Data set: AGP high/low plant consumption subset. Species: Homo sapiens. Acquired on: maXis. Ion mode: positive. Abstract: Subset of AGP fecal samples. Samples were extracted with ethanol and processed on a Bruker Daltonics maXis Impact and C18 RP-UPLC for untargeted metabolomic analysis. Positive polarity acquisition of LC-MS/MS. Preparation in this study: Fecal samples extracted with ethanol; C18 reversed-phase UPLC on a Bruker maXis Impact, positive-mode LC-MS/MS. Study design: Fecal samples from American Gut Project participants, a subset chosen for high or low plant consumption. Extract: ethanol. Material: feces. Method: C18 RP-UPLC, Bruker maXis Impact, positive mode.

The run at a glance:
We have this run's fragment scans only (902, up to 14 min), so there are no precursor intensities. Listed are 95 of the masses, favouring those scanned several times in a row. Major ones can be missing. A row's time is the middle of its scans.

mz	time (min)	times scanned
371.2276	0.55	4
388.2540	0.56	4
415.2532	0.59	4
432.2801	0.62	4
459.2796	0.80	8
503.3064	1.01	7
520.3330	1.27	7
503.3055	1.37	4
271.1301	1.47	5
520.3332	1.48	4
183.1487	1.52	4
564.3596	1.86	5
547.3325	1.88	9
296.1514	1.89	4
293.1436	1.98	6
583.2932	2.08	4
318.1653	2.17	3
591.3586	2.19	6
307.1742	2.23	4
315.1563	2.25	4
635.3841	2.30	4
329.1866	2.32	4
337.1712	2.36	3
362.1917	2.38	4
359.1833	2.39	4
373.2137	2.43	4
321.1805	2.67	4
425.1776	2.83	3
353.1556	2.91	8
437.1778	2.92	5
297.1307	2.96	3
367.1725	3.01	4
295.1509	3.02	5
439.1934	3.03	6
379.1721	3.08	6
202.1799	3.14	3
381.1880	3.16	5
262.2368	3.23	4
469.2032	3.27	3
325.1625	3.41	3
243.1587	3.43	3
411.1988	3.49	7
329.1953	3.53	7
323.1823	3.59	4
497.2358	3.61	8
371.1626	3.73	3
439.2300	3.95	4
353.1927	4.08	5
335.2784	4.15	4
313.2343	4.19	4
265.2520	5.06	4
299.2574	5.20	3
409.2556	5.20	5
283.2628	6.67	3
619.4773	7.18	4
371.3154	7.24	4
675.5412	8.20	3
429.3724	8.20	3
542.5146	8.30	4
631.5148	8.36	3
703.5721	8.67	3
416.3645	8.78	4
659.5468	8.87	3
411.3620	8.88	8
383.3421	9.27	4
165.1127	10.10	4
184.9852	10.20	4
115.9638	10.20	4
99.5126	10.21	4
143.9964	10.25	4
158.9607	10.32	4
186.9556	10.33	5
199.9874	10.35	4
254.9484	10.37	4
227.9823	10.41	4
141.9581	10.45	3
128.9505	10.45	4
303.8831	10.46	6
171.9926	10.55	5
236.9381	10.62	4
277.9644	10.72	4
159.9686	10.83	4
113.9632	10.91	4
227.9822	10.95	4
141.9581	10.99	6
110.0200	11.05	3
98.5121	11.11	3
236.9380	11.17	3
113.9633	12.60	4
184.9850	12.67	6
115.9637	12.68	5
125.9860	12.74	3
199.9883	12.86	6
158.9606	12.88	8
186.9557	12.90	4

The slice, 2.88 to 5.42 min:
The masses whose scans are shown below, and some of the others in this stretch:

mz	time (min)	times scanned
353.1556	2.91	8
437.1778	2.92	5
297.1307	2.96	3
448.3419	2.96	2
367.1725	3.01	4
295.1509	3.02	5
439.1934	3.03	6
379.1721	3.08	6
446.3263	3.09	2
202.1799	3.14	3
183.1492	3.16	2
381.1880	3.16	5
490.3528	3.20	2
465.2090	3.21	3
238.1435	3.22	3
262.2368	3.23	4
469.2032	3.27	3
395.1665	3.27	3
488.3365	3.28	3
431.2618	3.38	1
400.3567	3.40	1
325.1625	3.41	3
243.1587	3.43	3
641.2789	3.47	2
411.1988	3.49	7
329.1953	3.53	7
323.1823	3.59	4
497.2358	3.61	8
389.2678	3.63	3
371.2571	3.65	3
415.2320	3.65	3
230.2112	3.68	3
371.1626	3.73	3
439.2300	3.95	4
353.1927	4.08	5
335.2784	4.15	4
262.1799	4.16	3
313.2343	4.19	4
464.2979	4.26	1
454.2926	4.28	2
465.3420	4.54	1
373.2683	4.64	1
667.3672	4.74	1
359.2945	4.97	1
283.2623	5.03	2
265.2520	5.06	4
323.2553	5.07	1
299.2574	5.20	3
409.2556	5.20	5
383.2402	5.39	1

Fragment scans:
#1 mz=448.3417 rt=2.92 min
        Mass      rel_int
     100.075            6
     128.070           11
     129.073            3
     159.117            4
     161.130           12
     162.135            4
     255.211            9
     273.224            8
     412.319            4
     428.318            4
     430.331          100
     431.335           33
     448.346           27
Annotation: Tentative composition C27H46NO4+. This ion alone may not settle the call. Confidence 0.87.
Annotated peaks: m/z 100.075 C5H10NO+; m/z 128.070 C6H10NO2+; m/z 255.211 C19H27+; m/z 430.331 C27H44NO3+

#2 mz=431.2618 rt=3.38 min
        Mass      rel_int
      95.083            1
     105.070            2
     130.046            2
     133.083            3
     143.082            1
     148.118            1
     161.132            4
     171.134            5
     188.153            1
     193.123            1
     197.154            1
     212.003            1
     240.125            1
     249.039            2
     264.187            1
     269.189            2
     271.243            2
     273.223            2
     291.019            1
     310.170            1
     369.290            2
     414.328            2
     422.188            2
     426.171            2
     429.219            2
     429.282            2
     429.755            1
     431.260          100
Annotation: By mass alone: 161.132 C12H17+, 105.070 C8H9+. No formula scored well. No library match.

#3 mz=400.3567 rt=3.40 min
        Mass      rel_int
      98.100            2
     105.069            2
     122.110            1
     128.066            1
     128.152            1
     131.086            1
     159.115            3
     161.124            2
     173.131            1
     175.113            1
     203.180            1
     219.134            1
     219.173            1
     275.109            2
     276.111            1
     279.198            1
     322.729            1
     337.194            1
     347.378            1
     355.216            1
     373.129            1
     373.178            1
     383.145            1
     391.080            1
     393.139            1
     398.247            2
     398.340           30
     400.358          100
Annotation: Tentative composition C27H46NO+.

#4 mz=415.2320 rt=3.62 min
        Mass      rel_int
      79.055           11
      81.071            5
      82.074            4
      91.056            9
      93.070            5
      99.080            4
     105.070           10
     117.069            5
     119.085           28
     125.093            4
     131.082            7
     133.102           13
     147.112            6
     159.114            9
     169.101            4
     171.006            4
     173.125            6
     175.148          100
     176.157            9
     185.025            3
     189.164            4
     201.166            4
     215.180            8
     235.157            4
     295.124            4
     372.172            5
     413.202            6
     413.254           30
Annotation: The ion is C21H35O8+. Confidence 0.91.
Annotated peaks: m/z 93.070 C7H9+; m/z 105.070 C8H9+; m/z 117.069 C9H9+; m/z 119.085 C9H11+; m/z 175.148 C13H19+

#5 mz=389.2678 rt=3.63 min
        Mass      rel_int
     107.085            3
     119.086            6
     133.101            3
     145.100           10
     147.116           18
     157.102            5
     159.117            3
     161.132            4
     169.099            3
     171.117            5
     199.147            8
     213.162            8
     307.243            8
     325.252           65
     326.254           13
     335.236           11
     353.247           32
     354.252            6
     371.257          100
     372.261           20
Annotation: The ion is C24H37O4+. Confidence 1.00. Class: Steroids and steroid derivatives.
Annotated peaks: m/z 119.086 C9H11+; m/z 145.100 C11H13+; m/z 147.116 C11H15+; m/z 171.117 C13H15+; m/z 199.147 C15H19+; m/z 213.162 C16H21+; m/z 325.252 C23H33O+; m/z 335.236 C24H31O+; m/z 353.247 C24H33O2+; m/z 371.257 C24H35O3+

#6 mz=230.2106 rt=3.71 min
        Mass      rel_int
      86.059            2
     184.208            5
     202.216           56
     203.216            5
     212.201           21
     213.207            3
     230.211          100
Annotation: C13H28NO2+; most likely C13H27NO2 as [M+H]+. No structure assigned. Confidence 0.98.
Annotated peaks: m/z 202.216 C12H28NO+; m/z 212.201 C13H26NO+; m/z 230.211 C13H28NO2+ precursor

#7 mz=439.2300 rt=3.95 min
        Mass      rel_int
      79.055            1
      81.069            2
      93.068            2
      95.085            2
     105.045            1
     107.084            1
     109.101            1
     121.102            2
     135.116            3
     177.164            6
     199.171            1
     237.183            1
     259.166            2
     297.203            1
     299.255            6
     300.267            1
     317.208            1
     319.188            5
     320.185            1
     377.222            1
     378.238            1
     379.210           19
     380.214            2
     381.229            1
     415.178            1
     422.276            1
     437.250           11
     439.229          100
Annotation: C21H36NaO8+; most likely C21H36O8 as [M+Na]+. No structure assigned. Confidence 0.99.
Annotated peaks: m/z 81.069 C6H9+; m/z 95.085 C7H11+; m/z 109.101 C8H13+; m/z 135.116 C10H15+; m/z 177.164 C13H21+; m/z 237.183 C15H25O2+; m/z 259.166 C15H24NaO2+; m/z 299.255 C18H35O3+; m/z 317.208 C18H30NaO3+; m/z 379.210 C21H31O6+; m/z 439.229 C21H36NaO8+ precursor

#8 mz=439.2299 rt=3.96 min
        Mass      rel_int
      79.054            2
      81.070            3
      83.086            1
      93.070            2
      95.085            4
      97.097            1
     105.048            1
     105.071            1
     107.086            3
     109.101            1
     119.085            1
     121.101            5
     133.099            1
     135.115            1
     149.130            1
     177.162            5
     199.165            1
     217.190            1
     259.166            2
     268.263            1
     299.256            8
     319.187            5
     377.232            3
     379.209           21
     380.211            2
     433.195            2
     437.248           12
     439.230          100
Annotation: C21H36NaO8+; most likely C21H36O8 as [M+Na]+. No structure assigned. Confidence 0.96.
Annotated peaks: m/z 79.054 C6H7+; m/z 81.070 C6H9+; m/z 83.086 C6H11+; m/z 93.070 C7H9+; m/z 95.085 C7H11+; m/z 107.086 C8H11+; m/z 109.101 C8H13+; m/z 119.085 C9H11+; m/z 121.101 C9H13+; m/z 135.115 C10H15+; m/z 259.166 C15H24NaO2+; m/z 299.256 C18H35O3+; m/z 319.187 C17H28NaO4+; m/z 439.230 C21H36NaO8+ precursor

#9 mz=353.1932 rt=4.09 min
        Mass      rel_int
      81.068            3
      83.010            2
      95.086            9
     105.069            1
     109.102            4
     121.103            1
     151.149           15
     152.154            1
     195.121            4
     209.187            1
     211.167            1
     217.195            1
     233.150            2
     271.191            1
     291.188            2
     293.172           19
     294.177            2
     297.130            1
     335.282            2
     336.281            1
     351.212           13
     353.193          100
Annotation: C17H30NaO6+; most likely C17H30O6 as [M+Na]+. No structure assigned. Confidence 0.98.
Annotated peaks: m/z 83.010 C2H4NaO2+; m/z 95.086 C7H11+; m/z 105.069 C8H9+; m/z 109.102 C8H13+; m/z 195.121 C8H19O5+; m/z 209.187 C12H26NaO+; m/z 211.167 C11H24NaO2+; m/z 233.150 C13H22NaO2+; m/z 293.172 C15H26NaO4+; m/z 353.193 C17H30NaO6+ precursor
Structure candidates for C17H30O6 [M+Na]+, most likely first: (3,7-diacetyloxy-2,8-dimethylnonan-5-yl) acetate, CC(=O)OC(CC(OC(C)=O)C(C)C)CC(OC(C)=O)C(C)C: 11%; 2,2-bis(acetyloxymethyl)nonyl acetate, CCCCCCCC(COC(C)=O)(COC(C)=O)COC(C)=O: 11%; other: 78%

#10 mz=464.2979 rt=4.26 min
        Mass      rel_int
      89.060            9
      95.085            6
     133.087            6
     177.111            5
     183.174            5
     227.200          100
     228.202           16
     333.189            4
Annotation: By mass alone: 95.085 C7H11+, 89.060 C4H9O2+. No formula scored well. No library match.

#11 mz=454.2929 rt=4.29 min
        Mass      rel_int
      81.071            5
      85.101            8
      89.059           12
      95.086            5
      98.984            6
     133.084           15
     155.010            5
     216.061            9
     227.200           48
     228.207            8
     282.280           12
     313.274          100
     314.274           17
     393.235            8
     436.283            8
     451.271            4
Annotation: Level 3: LPE 16:0 | C21H44NO7P | [M+H]+.
Annotated peaks: m/z 85.101 C6H13+; m/z 89.059 C4H9O2+; m/z 95.086 C7H11+; m/z 98.984 H4O4P+; m/z 155.010 C3H8O5P+; m/z 216.061 C5H15NO6P+; m/z 227.200 C14H27O2+

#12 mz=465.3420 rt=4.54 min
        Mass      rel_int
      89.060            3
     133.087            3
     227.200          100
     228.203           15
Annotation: Tentative composition C24H49O8+. This ion alone may not settle the call. Confidence 0.63.
Annotated peaks: m/z 227.200 C14H27O2+

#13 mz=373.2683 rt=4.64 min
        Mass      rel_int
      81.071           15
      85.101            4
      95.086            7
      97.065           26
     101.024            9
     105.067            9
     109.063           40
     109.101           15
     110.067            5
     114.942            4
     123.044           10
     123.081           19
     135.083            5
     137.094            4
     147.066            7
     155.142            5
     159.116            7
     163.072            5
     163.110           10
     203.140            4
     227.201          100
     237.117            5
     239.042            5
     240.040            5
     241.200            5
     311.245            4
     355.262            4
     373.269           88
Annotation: By mass alone: 159.116 C12H15+, 155.142 C10H19O+, 123.044 C7H7O2+, 109.101 C8H13+, 97.065 C6H9O+, 95.086 C7H11+. No formula scored well. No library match.

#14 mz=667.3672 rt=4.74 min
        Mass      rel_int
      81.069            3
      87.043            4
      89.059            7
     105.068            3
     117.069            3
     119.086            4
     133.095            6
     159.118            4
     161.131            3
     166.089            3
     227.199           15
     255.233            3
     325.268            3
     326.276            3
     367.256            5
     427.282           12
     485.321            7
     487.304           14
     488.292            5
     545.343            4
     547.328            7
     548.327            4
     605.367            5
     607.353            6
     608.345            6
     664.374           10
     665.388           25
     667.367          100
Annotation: Precursor loses C6H12O6 to 487.304. By mass alone: 161.131 C12H17+, 117.069 C9H9+, 89.059 C4H9O2+, 81.069 C6H9+. No formula scored well. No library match.

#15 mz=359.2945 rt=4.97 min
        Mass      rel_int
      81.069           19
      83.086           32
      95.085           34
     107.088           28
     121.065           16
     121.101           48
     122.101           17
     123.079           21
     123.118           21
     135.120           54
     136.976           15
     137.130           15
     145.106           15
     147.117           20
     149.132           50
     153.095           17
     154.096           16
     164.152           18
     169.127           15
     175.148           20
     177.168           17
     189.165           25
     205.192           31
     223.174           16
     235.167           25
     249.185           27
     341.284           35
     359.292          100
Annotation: By mass alone: 154.096 C7H12N3O+, 149.132 C11H17+, 121.101 C9H13+, 121.065 C8H9O+, 95.085 C7H11+, 83.086 C6H11+, 81.069 C6H9+. No formula scored well. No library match.

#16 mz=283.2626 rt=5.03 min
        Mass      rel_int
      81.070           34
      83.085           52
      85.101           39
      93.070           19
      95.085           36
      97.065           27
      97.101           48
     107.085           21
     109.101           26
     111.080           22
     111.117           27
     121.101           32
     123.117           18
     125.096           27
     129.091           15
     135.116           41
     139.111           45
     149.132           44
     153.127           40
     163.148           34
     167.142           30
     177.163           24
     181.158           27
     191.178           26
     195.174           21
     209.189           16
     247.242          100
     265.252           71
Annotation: The ion is C18H35O2+. Confidence 1.00.
Annotated peaks: m/z 81.070 C6H9+; m/z 83.085 C6H11+; m/z 85.101 C6H13+; m/z 93.070 C7H9+; m/z 95.085 C7H11+; m/z 97.065 C6H9O+; m/z 97.101 C7H13+; m/z 107.085 C8H11+; m/z 109.101 C8H13+; m/z 111.080 C7H11O+; m/z 111.117 C8H15+; m/z 121.101 C9H13+; m/z 123.117 C9H15+; m/z 125.096 C8H13O+; m/z 129.091 C7H13O2+; m/z 135.116 C10H15+; m/z 139.111 C9H15O+; m/z 149.132 C11H17+; m/z 153.127 C10H17O+; m/z 167.142 C11H19O+; m/z 181.158 C12H21O+; m/z 195.174 C13H23O+; m/z 209.189 C14H25O+; m/z 247.242 C18H31+; m/z 265.252 C18H33O+

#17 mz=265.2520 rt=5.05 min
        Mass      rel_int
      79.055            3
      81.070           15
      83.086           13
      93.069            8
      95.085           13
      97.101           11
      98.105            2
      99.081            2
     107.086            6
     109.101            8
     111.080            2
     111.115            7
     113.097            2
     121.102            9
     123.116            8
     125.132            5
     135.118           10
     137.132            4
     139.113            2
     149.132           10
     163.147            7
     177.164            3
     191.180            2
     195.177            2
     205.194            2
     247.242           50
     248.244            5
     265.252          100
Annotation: The ion is C18H33O+. Confidence 1.00. Class: Fatty Acyls.
Annotated peaks: m/z 81.070 C6H9+; m/z 83.086 C6H11+; m/z 93.069 C7H9+; m/z 95.085 C7H11+; m/z 97.101 C7H13+; m/z 107.086 C8H11+; m/z 109.101 C8H13+; m/z 111.080 C7H11O+; m/z 123.116 C9H15+; m/z 125.132 C9H17+; m/z 137.132 C10H17+; m/z 149.132 C11H17+; m/z 163.147 C12H19+; m/z 177.164 C13H21+; m/z 205.194 C15H25+; m/z 247.242 C18H31+; m/z 265.252 C18H33O+ precursor

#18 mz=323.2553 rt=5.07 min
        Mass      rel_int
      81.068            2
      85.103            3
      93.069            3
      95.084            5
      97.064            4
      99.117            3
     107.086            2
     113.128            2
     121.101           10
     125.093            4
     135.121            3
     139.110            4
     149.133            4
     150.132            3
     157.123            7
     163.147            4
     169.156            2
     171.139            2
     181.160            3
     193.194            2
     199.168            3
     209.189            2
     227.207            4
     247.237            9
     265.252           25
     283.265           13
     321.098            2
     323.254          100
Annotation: Tentative composition C18H36NaO3+. A better scan would help confirm this. Confidence 0.74.
Annotated peaks: m/z 93.069 C7H9+; m/z 95.084 C7H11+; m/z 97.064 C6H9O+; m/z 107.086 C8H11+; m/z 121.101 C9H13+; m/z 125.093 C6H14NaO+; m/z 163.147 C12H19+; m/z 193.194 C14H25+; m/z 199.168 C12H23O2+; m/z 209.189 C14H25O+; m/z 265.252 C18H33O+; m/z 323.254 C18H36NaO3+ precursor

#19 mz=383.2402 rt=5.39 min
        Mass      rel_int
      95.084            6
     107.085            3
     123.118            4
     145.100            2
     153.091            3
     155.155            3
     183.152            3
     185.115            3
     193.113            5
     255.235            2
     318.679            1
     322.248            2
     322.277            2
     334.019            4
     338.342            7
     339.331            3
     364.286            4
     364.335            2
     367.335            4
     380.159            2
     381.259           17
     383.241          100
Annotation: By mass alone: 145.100 C11H13+, 107.085 C8H11+. No formula scored well. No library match.

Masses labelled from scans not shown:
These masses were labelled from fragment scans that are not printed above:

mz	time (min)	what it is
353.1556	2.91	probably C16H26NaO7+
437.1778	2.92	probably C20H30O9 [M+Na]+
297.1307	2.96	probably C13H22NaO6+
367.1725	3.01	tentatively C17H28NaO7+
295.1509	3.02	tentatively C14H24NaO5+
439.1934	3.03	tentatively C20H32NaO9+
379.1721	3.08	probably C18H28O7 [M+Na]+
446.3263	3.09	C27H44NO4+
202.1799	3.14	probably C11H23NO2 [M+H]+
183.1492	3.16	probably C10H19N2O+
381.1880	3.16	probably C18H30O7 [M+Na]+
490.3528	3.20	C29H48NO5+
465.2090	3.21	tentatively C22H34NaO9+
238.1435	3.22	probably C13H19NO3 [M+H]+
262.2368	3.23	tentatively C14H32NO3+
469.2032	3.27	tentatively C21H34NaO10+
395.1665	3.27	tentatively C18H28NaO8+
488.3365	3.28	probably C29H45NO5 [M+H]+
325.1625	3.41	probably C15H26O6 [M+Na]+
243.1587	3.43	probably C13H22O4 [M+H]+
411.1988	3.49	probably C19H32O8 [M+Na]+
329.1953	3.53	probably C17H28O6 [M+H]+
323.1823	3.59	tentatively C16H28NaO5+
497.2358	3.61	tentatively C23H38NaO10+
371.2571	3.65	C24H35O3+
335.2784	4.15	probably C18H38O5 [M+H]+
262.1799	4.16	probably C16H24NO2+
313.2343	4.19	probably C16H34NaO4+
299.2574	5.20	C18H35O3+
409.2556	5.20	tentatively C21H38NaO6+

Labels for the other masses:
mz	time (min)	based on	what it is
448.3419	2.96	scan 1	tentatively C27H46NO4+
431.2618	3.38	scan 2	unknown
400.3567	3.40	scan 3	tentatively C27H46NO+
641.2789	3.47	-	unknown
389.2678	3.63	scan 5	C24H37O4+
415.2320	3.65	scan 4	C21H35O8+
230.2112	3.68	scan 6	probably C13H27NO2 [M+H]+
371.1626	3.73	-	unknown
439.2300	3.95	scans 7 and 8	probably C21H36O8 [M+Na]+
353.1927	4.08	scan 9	probably C17H30O6 [M+Na]+
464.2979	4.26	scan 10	unknown
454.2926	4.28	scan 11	LPE 16:0, C21H44NO7P [M+H]+
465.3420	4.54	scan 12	tentatively C24H49O8+
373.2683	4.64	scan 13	unknown
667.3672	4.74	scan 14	unknown
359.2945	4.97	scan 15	unknown
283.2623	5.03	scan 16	C18H35O2+
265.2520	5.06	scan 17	C18H33O+
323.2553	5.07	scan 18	tentatively C18H36NaO3+
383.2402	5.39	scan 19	unknown